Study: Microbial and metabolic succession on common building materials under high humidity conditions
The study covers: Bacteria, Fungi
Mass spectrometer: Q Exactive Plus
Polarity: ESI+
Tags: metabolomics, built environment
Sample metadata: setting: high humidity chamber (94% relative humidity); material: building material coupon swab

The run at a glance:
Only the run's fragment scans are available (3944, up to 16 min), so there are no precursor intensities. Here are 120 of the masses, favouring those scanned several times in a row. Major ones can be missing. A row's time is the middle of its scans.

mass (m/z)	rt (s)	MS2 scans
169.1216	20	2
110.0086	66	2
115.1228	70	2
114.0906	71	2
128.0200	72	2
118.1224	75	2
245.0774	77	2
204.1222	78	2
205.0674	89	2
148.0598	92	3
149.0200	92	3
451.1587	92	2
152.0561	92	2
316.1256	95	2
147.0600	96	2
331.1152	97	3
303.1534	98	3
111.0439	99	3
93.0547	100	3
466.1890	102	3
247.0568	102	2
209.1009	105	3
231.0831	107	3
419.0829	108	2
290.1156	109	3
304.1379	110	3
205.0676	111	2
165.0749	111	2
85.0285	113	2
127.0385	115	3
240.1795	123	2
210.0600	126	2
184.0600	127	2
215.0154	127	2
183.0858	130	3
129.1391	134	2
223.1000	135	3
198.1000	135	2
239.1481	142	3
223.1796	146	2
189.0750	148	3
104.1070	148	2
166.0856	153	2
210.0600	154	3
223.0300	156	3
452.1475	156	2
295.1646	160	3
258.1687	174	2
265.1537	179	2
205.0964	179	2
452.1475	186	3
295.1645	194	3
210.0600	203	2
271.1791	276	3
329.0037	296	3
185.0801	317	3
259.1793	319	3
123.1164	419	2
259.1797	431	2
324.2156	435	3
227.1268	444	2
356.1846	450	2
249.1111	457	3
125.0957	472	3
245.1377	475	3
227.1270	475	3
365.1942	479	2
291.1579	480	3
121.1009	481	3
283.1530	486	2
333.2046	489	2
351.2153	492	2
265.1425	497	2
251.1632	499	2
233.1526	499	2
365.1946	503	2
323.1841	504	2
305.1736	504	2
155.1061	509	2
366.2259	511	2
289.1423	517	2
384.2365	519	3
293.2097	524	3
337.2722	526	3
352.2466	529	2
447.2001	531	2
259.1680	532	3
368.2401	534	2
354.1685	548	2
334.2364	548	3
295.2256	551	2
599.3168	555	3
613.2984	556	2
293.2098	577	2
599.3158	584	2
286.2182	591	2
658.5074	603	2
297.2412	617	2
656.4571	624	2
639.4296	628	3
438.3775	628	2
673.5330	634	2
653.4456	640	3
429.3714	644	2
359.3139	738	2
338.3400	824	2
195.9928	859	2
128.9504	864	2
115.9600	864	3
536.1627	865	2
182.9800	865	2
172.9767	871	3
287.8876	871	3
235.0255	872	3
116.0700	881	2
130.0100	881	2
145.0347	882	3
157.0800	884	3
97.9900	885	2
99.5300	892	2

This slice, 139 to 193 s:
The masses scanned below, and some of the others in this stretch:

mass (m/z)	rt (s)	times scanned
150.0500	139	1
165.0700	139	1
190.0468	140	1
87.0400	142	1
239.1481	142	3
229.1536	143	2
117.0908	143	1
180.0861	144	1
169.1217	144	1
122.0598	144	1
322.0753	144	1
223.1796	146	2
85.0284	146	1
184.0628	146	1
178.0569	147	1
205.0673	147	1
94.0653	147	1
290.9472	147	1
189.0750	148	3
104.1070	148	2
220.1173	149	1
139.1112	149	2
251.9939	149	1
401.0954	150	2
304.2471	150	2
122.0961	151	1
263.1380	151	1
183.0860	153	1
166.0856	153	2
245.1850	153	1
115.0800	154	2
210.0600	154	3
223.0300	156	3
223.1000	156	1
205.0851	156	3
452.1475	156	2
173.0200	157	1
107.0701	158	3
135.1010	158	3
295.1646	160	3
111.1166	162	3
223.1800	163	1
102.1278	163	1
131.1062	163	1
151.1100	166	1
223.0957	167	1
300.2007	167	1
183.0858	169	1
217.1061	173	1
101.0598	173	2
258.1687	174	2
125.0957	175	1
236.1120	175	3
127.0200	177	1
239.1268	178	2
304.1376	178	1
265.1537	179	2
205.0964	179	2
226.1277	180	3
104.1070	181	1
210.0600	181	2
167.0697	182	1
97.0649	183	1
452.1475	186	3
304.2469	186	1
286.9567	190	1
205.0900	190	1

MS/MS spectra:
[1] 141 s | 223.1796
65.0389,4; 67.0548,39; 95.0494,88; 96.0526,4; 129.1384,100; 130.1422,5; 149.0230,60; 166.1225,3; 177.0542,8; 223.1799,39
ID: Likely formula C13H22N2O ([M+H]+, ion C13H23N2O+).
Chance of each structure for C13H22N2O [M+H]+: 0.28 Nigragillin, CC=CC=CC(=O)N1CC(C)N(C)CC1C; 0.10 1-(2,4,6-trimethylpiperazin-1-yl)hexa-2,4-dien-1-one, CC=CC=CC(=O)N1C(C)CN(C)CC1C; 0.62 not listed
Peaks: 223.1799: C13H23N2O+ precursor; 129.1384: C7H17N2+ loss of C6H6O; 95.0494: C6H7O+ loss of C7H16N2; 67.0548: C5H7+ loss of C8H16N2O; 65.0389: C5H5+ loss of C8H18N2O

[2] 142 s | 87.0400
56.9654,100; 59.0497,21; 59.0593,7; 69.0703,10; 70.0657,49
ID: No confident match or formula.

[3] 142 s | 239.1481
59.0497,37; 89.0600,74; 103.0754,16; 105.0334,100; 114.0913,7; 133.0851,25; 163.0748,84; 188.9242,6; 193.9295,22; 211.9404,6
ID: Tentatively pentaethylene glycol, OCCOCCOCCOCCOCCO (C10H22O6, [M+H]+).
Chance of each structure for C10H22O6 [M+H]+: 0.52 pentaethylene glycol, OCCOCCOCCOCCOCCO; 0.48 not listed
Peaks: 133.0851: C6H13O3+ loss of C4H10O3; 105.0334: C7H5O+; 103.0754: C5H11O2+ loss of C5H12O4; 89.0600: C4H9O2+ loss of C6H14O4; 59.0497: C3H7O+ loss of C7H16O5

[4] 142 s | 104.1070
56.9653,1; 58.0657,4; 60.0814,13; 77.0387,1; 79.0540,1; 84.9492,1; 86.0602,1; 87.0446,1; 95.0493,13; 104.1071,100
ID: Best ion formula, uncertain: C5H14NO+. Likely class: Organonitrogen compounds.
Peaks: 104.1071: C5H14NO+ precursor; 60.0814: C3H10N+ loss of C2H4O; 58.0657: C3H8N+ loss of C2H6O

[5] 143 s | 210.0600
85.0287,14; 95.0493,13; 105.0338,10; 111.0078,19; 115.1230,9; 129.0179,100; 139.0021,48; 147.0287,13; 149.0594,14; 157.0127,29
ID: [M+NH4]+ of C6H8O7, probably Citric acid, O=C(O)CC(O)(CC(=O)O)C(=O)O. Likely class: Carboxylic acids and derivatives.
Chance of each structure for C6H8O7 [M+NH4]+: 0.82 Citric acid, O=C(O)CC(O)(CC(=O)O)C(=O)O; 0.18 not listed
Peaks: 157.0127: C6H5O5+ loss of 2 H2O + NH3; 147.0287: C5H7O5+ loss of CH5NO2; 129.0179: C5H5O4+; 111.0078: C5H3O3+; 85.0287: C4H5O2+ loss of C2H7NO5

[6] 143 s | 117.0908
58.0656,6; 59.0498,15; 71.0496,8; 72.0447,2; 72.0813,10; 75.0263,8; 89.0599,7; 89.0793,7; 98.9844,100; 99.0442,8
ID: Best ion formula, uncertain: C6H13O2+. Much of the strong signal is not assigned to this ion.

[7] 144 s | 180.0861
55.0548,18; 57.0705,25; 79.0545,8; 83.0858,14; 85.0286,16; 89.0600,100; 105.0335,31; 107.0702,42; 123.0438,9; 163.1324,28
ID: Likely formula C6H10O5 ([M+NH4]+, ion C6H14NO5+).
Peaks: 107.0702: C4H11O3+ loss of C2H3NO2; 89.0600: C4H9O2+ loss of C2H5NO3; 85.0286: C4H5O2+; 57.0705: C4H9+ loss of C2H5NO5; 55.0548: C4H7+ loss of C2H7NO5

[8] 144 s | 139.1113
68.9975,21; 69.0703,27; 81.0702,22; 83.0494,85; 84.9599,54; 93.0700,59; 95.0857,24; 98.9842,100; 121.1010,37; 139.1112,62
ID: Likely formula C9H14O ([M+H]+, ion C9H15O+).
Chance of each structure for C9H14O [M+H]+: 0.04 Isophorone, CC1=CC(=O)CC(C)(C)C1; 0.04 7-methylocta-1,6-dien-3-one, C=CC(=O)CCC=C(C)C; 0.03 Trans,cis-2,6-Nonadienal, CCC=CCCC=CC=O; 0.89 not listed
Peaks: 139.1112: C9H15O+ precursor; 121.1010: C9H13+ loss of H2O; 95.0857: C7H11+ loss of C2H4O; 93.0700: C7H9+ loss of C2H6O; 83.0494: C5H7O+ loss of C4H8; 81.0702: C6H9+ loss of C3H6O; 69.0703: C5H9+ loss of C4H6O

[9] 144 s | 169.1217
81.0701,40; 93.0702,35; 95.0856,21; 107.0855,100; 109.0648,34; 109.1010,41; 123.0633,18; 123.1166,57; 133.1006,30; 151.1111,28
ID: Likely formula C10H16O2 ([M+H]+, ion C10H17O2+).
Peaks: 151.1111: C10H15O+ loss of H2O; 133.1006: C10H13+ loss of 2 H2O; 123.1166: C9H15+ loss of CH2O2; 109.1010: C8H13+ loss of C2H4O2; 109.0648: C7H9O+ loss of C3H8O; 107.0855: C8H11+ loss of C2H6O2; 95.0856: C7H11+ loss of C3H6O2; 93.0702: C7H9+ loss of C3H8O2; 81.0701: C6H9+ loss of C4H8O2

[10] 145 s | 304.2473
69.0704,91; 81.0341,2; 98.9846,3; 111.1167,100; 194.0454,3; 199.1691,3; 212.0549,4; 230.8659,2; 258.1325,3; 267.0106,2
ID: [M+NH4]+ of C16H30O4, probably 2,2,4-Trimethyl-1,3-pentadienol diisobutyrate, CC(C)C(=O)OCC(C)(C)C(OC(=O)C(C)C)C(C)C. Likely class: Carboxylic acids and derivatives.
Chance of each structure for C16H30O4 [M+NH4]+: 0.74 2,2,4-Trimethyl-1,3-pentadienol diisobutyrate, CC(C)C(=O)OCC(C)(C)C(OC(=O)C(C)C)C(C)C; 0.26 not listed
Peaks: 111.1167: C8H15+ loss of C8H19NO4; 69.0704: C5H9+

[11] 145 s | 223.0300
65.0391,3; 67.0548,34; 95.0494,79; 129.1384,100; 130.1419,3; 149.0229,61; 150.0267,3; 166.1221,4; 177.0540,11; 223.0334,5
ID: Not annotated.

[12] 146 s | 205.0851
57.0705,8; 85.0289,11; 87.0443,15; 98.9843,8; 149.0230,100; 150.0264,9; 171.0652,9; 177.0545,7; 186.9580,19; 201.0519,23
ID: Composition C12H13O3+; not identified further.
Chance of each structure for C12H14O4 [M+H-H2O]+: 0.32 Monobutyl phthalate, CCCCOC(=O)c1ccccc1C(=O)O; 0.06 Diethyl phthalate, CCOC(=O)c1ccccc1C(=O)OCC; 0.62 not listed
Peaks: 177.0545: C10H9O3+ loss of C2H4; 149.0230: C8H5O3+ loss of C4H8; 87.0443: C4H7O2+ loss of C8H6O; 85.0289: C4H5O2+ loss of C8H8O; 57.0705: C4H9+ loss of C8H4O3

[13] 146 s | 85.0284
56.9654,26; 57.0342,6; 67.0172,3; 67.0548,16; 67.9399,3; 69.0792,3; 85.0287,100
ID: Best ion formula, uncertain: C4H5O2+. This scan alone may not settle the call.

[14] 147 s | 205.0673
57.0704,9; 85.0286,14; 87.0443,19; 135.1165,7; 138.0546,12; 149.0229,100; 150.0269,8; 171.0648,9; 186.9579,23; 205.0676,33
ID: Best ion formula, uncertain: C6H14NaO6+. Much of the strong signal is not assigned to this ion.

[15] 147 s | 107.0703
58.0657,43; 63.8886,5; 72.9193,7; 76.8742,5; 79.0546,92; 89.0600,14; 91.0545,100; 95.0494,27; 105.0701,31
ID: Likely formula C4H10O3 ([M+H]+, ion C4H11O3+). Much of the strong signal is not assigned to this ion.

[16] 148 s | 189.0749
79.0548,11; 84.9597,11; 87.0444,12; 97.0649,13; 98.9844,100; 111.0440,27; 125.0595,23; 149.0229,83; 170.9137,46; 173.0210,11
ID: Composition C8H13O5+; not identified further. This scan alone may not settle the call. Much of the strong signal is not assigned to this ion.

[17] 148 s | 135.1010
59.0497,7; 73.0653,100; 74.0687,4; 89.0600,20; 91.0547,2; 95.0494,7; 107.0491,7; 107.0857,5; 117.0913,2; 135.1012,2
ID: Composition C6H15O3+; not identified further. Likely class: Organooxygen compounds.
Peaks: 135.1012: C6H15O3+ precursor; 89.0600: C4H9O2+ loss of C2H6O; 73.0653: C4H9O+ loss of C2H6O2; 59.0497: C3H7O+ loss of C3H8O2

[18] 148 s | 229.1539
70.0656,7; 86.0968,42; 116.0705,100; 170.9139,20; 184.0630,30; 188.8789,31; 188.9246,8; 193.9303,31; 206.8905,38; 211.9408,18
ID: [M+H]+ of C11H20N2O3; a weak lead is H-Ile-Pro-OH, CCC(C)C(N)C(=O)N1CCCC1C(=O)O or something close to it.

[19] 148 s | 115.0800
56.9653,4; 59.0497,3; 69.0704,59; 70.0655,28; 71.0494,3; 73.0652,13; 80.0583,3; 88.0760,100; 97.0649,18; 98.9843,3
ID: Not annotated.

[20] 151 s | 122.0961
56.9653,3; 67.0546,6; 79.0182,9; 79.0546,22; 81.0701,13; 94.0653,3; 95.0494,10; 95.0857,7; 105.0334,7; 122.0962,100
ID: Composition C8H12N+; not identified further.
Peaks: 122.0962: C8H12N+ precursor; 95.0857: C7H11+ loss of HCN; 94.0653: C6H8N+ loss of C2H4; 81.0701: C6H9+ loss of C2H3N; 79.0546: C6H7+ loss of C2H5N; 67.0546: C5H7+ loss of C3H5N

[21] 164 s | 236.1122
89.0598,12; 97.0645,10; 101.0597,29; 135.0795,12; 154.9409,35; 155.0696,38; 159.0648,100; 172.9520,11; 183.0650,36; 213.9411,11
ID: Composition C9H18NO6+; not identified further.
Chance of each structure for C9H14O6 [M+NH4]+: 0.19 triacetin, CC(=O)OCC(COC(C)=O)OC(C)=O; 0.81 not listed
Peaks: 183.0650: C9H11O4+ loss of 2 H2O + NH3; 159.0648: C7H11O4+ loss of C2H7NO2; 155.0696: C8H11O3+; 101.0597: C5H9O2+ loss of C4H9NO4; 97.0645: C6H9O+ loss of C3H9NO5; 89.0598: C4H9O2+ loss of C5H9NO4

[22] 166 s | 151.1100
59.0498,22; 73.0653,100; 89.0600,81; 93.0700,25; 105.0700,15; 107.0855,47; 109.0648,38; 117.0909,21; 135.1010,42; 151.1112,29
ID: Composition C10H15O+; not identified further.
Peaks: 151.1112: C10H15O+ precursor; 109.0648: C7H9O+ loss of C3H6; 107.0855: C8H11+ loss of C2H4O; 105.0700: C8H9+ loss of C2H6O; 93.0700: C7H9+ loss of C3H6O; 73.0653: C4H9O+ loss of C6H6; 59.0498: C3H7O+ loss of C7H8

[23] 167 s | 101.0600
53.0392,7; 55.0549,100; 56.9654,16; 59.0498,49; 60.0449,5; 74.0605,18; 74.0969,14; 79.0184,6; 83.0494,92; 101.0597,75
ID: Likely formula C5H8O2 ([M+H]+, ion C5H9O2+).
Chance of each structure for C5H8O2 [M+H]+: 0.35 Acetylacetone, CC(=O)CC(C)=O; 0.10 4-Oxopentanal, CC(=O)CCC=O; 0.09 Glutaraldehyde, O=CCCCC=O; 0.46 not listed
Peaks: 101.0597: C5H9O2+ precursor; 83.0494: C5H7O+ loss of H2O; 59.0498: C3H7O+ loss of C2H2O; 55.0549: C4H7+ loss of CH2O2; 53.0392: C4H5+ loss of CH4O2

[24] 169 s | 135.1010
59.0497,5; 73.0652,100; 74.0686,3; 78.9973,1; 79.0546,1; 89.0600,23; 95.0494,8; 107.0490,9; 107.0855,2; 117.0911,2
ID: Composition C6H15O3+; not identified further. Likely class: Organooxygen compounds.
Peaks: 89.0600: C4H9O2+ loss of C2H6O; 73.0652: C4H9O+ loss of C2H6O2; 59.0497: C3H7O+ loss of C3H8O2

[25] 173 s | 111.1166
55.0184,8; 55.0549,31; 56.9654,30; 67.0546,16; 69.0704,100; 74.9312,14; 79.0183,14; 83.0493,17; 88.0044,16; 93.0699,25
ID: Composition C8H15+; not identified further.
Peaks: 69.0704: C5H9+ loss of C3H6; 67.0546: C5H7+ loss of C3H8; 55.0549: C4H7+ loss of C4H8

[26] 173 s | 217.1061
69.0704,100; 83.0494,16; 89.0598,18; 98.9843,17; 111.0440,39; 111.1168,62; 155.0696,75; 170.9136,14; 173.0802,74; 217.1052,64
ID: Likely formula C10H16O5 ([M+H]+, ion C10H17O5+).
Peaks: 217.1052: C10H17O5+ precursor; 173.0802: C8H13O4+ loss of C2H4O; 155.0696: C8H11O3+ loss of C2H6O2; 111.1168: C8H15+ loss of C2H2O5; 111.0440: C6H7O2+ loss of C4H10O3; 89.0598: C4H9O2+ loss of C6H8O3; 83.0494: C5H7O+ loss of C5H10O4; 69.0704: C5H9+ loss of C5H8O5

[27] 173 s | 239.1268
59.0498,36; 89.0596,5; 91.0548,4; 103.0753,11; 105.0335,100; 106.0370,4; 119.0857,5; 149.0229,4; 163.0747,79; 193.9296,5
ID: Likely formula C13H18O4 ([M+H]+, ion C13H19O4+).
Chance of each structure for C13H18O4 [M+H]+: 0.14 2-[2-(2-methoxyethoxy)ethoxy]-1-phenylethanone, COCCOCCOCC(=O)c1ccccc1; 0.09 1-(2-hydroxypropoxy)propan-2-yl benzoate, CC(O)COCC(C)OC(=O)c1ccccc1; 0.77 not listed
Peaks: 163.0747: C10H11O2+ loss of C3H8O2; 119.0857: C9H11+ loss of C4H8O4; 105.0335: C7H5O+ loss of C6H14O3; 103.0753: C5H11O2+ loss of C8H8O2; 91.0548: C7H7+ loss of C6H12O4; 89.0596: C4H9O2+ loss of C9H10O2; 59.0498: C3H7O+ loss of C10H12O3

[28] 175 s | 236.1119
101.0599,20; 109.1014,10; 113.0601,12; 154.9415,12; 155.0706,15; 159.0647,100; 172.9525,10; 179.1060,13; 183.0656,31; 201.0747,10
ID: Likely formula C9H14O6 ([M+NH4]+, ion C9H18NO6+). Likely class: Glycerolipids.
Chance of each structure for C9H14O6 [M+NH4]+: 0.41 triacetin, CC(=O)OCC(COC(C)=O)OC(C)=O; 0.59 not listed
Peaks: 201.0747: C9H13O5+ loss of H2O + NH3; 183.0656: C9H11O4+ loss of 2 H2O + NH3; 159.0647: C7H11O4+ loss of C2H7NO2; 155.0706: C8H11O3+; 113.0601: C6H9O2+ loss of C3H9NO4; 109.1014: C8H13+ loss of CH5NO6; 101.0599: C5H9O2+ loss of C4H9NO4

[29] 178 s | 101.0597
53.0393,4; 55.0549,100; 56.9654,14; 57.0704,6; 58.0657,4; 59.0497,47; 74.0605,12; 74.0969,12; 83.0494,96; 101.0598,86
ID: Composition C5H9O2+; not identified further.
Peaks: 101.0598: C5H9O2+ precursor; 83.0494: C5H7O+ loss of H2O; 59.0497: C3H7O+ loss of C2H2O; 57.0704: C4H9+ loss of CO2; 55.0549: C4H7+ loss of CH2O2; 53.0393: C4H5+ loss of CH4O2

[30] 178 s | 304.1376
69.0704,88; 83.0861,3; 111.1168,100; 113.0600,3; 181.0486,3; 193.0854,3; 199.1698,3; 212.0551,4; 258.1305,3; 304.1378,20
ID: Level 4: C13H22NO7+.
Peaks: 304.1378: C13H22NO7+ precursor; 111.1168: C8H15+ loss of C5H7NO7; 69.0704: C5H9+

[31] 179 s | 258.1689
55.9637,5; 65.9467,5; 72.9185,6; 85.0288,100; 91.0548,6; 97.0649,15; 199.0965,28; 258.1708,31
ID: Composition C13H24NO4+; not identified further. Likely class: Fatty Acyls.
Peaks: 258.1708: C13H24NO4+ precursor; 199.0965: C10H15O4+ loss of C3H9N; 97.0649: C6H9O+ loss of C7H15NO3; 91.0548: C7H7+; 85.0288: C4H5O2+ loss of C9H19NO2

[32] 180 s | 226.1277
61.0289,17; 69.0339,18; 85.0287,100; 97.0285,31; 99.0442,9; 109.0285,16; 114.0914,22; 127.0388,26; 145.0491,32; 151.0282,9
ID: Composition C8H20NO6+; not identified further. Likely class: Organooxygen compounds.
Peaks: 145.0491: C6H9O4+; 127.0388: C6H7O3+; 109.0285: C6H5O2+; 99.0442: C5H7O2+; 97.0285: C5H5O2+; 85.0287: C4H5O2+; 69.0339: C4H5O+; 61.0289: C2H5O2+ loss of C6H15NO4

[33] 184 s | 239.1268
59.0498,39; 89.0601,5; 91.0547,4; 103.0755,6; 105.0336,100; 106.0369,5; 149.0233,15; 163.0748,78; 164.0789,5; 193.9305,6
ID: Likely formula C13H18O4 ([M+H]+, ion C13H19O4+).
Chance of each structure for C13H18O4 [M+H]+: 0.14 2-[2-(2-methoxyethoxy)ethoxy]-1-phenylethanone, COCCOCCOCC(=O)c1ccccc1; 0.09 1-(2-hydroxypropoxy)propan-2-yl benzoate, CC(O)COCC(C)OC(=O)c1ccccc1; 0.77 not listed
Peaks: 163.0748: C10H11O2+ loss of C3H8O2; 105.0336: C7H5O+ loss of C6H14O3; 103.0755: C5H11O2+ loss of C8H8O2; 91.0547: C7H7+ loss of C6H12O4; 89.0601: C4H9O2+ loss of C9H10O2; 59.0498: C3H7O+ loss of C10H12O3

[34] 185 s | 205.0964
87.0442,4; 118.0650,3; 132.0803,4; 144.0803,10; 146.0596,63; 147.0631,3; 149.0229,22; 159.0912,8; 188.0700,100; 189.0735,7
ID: Level 2: Tryptophan | C11H12N2O2 | [M+H]+ | NC(Cc1c[nH]c2ccccc12)C(=O)O The spectrum does not separate it from O=C(O)CNCc1c[nH]c2ccccc12.
Peaks: 188.0700: C11H10NO2+ loss of NH3; 159.0912: C10H11N2+ loss of CH2O2; 146.0596: C9H8NO+ loss of C2H5NO; 144.0803: C10H10N+ loss of CH3NO2; 132.0803: C9H10N+ loss of C2H3NO2; 118.0650: C8H8N+ loss of C3H5NO2

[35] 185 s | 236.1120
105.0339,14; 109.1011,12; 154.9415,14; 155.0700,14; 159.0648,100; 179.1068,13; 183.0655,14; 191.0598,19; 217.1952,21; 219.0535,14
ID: Composition C9H18NO6+; not identified further.
Chance of each structure for C9H14O6 [M+NH4]+: 0.39 triacetin, CC(=O)OCC(COC(C)=O)OC(C)=O; 0.61 not listed
Peaks: 183.0655: C9H11O4+ loss of 2 H2O + NH3; 159.0648: C7H11O4+ loss of C2H7NO2; 155.0700: C8H11O3+; 109.1011: C8H13+ loss of CH5NO6; 105.0339: C7H5O+

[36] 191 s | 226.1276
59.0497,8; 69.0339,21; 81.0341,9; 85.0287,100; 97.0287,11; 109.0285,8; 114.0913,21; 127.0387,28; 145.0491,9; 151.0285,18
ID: Composition C8H20NO6+; not identified further. Likely class: Organooxygen compounds.
Peaks: 145.0491: C6H9O4+; 127.0387: C6H7O3+; 109.0285: C6H5O2+; 97.0287: C5H5O2+; 85.0287: C4H5O2+; 81.0341: C5H5O+; 69.0339: C4H5O+; 59.0497: C3H7O+ loss of C5H13NO5

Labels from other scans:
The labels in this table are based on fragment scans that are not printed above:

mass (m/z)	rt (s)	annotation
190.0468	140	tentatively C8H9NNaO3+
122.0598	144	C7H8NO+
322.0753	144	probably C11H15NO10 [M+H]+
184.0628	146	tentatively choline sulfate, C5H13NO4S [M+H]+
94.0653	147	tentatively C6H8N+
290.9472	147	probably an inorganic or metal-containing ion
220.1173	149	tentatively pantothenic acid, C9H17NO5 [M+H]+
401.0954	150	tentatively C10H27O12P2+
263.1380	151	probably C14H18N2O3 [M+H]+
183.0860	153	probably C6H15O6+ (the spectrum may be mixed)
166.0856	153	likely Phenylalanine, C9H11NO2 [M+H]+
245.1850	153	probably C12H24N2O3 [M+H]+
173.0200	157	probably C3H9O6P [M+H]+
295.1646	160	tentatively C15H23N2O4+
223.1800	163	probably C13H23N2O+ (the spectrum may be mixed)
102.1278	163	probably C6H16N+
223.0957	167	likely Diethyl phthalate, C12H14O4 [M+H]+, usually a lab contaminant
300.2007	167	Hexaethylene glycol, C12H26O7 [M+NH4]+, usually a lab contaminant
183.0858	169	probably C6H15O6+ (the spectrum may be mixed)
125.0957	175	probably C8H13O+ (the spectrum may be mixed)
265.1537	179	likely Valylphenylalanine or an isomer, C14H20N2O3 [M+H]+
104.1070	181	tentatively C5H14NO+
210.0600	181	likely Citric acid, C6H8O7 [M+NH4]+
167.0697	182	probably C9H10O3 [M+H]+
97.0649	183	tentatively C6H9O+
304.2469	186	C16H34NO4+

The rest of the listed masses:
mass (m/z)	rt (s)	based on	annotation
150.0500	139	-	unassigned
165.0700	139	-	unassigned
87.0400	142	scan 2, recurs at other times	unassigned (perhaps background, or a peak's tail)
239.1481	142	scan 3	tentatively pentaethylene glycol, C10H22O6 [M+H]+, usually a lab contaminant
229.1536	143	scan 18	tentatively H-Ile-Pro-OH or an isomer, C11H20N2O3 [M+H]+
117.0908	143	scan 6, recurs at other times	tentatively C6H13O2+ (the spectrum may be mixed) (perhaps background, or a peak's tail)
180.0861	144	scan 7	probably C6H10O5 [M+NH4]+
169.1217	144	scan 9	probably C10H16O2 [M+H]+
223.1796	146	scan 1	probably C13H22N2O [M+H]+
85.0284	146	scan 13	tentatively C4H5O2+
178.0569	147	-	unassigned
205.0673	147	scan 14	tentatively C6H14NaO6+ (the spectrum may be mixed)
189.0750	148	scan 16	probably C8H13O5+ (the spectrum may be mixed)
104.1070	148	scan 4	tentatively C5H14NO+
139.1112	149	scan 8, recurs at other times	probably C9H14O [M+H]+ (perhaps background, or a peak's tail)
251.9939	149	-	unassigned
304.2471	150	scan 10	likely 2,2,4-Trimethyl-1,3-pentadienol diisobutyrate, C16H30O4 [M+NH4]+, usually a lab contaminant
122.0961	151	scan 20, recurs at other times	C8H12N+ (perhaps background, or a peak's tail)
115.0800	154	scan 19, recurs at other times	unassigned (perhaps background, or a peak's tail)
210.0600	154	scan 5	likely Citric acid, C6H8O7 [M+NH4]+
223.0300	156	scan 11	unassigned
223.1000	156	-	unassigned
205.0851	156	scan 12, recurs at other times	C12H13O3+ (perhaps background, or a peak's tail)
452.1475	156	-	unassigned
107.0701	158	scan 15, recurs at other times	probably C4H10O3 [M+H]+ (the spectrum may be mixed) (perhaps background, or a peak's tail)
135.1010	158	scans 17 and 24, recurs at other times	C6H15O3+ (perhaps background, or a peak's tail)
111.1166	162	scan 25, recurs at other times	C8H15+ (perhaps background, or a peak's tail)
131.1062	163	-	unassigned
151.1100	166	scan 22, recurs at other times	C10H15O+ (perhaps background, or a peak's tail)
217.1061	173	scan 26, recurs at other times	probably C10H16O5 [M+H]+ (perhaps background, or a peak's tail)
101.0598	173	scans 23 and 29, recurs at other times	probably C5H8O2 [M+H]+ (perhaps background, or a peak's tail)
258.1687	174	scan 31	C13H24NO4+
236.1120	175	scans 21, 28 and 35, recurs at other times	probably C9H14O6 [M+NH4]+ (perhaps background, or a peak's tail)
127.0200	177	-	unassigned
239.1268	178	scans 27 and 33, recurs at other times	probably C13H18O4 [M+H]+ (perhaps background, or a peak's tail)
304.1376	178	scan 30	C13H22NO7+
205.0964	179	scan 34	putatively Tryptophan or an isomer, C11H12N2O2 [M+H]+
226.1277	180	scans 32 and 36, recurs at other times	C8H20NO6+ (perhaps background, or a peak's tail)
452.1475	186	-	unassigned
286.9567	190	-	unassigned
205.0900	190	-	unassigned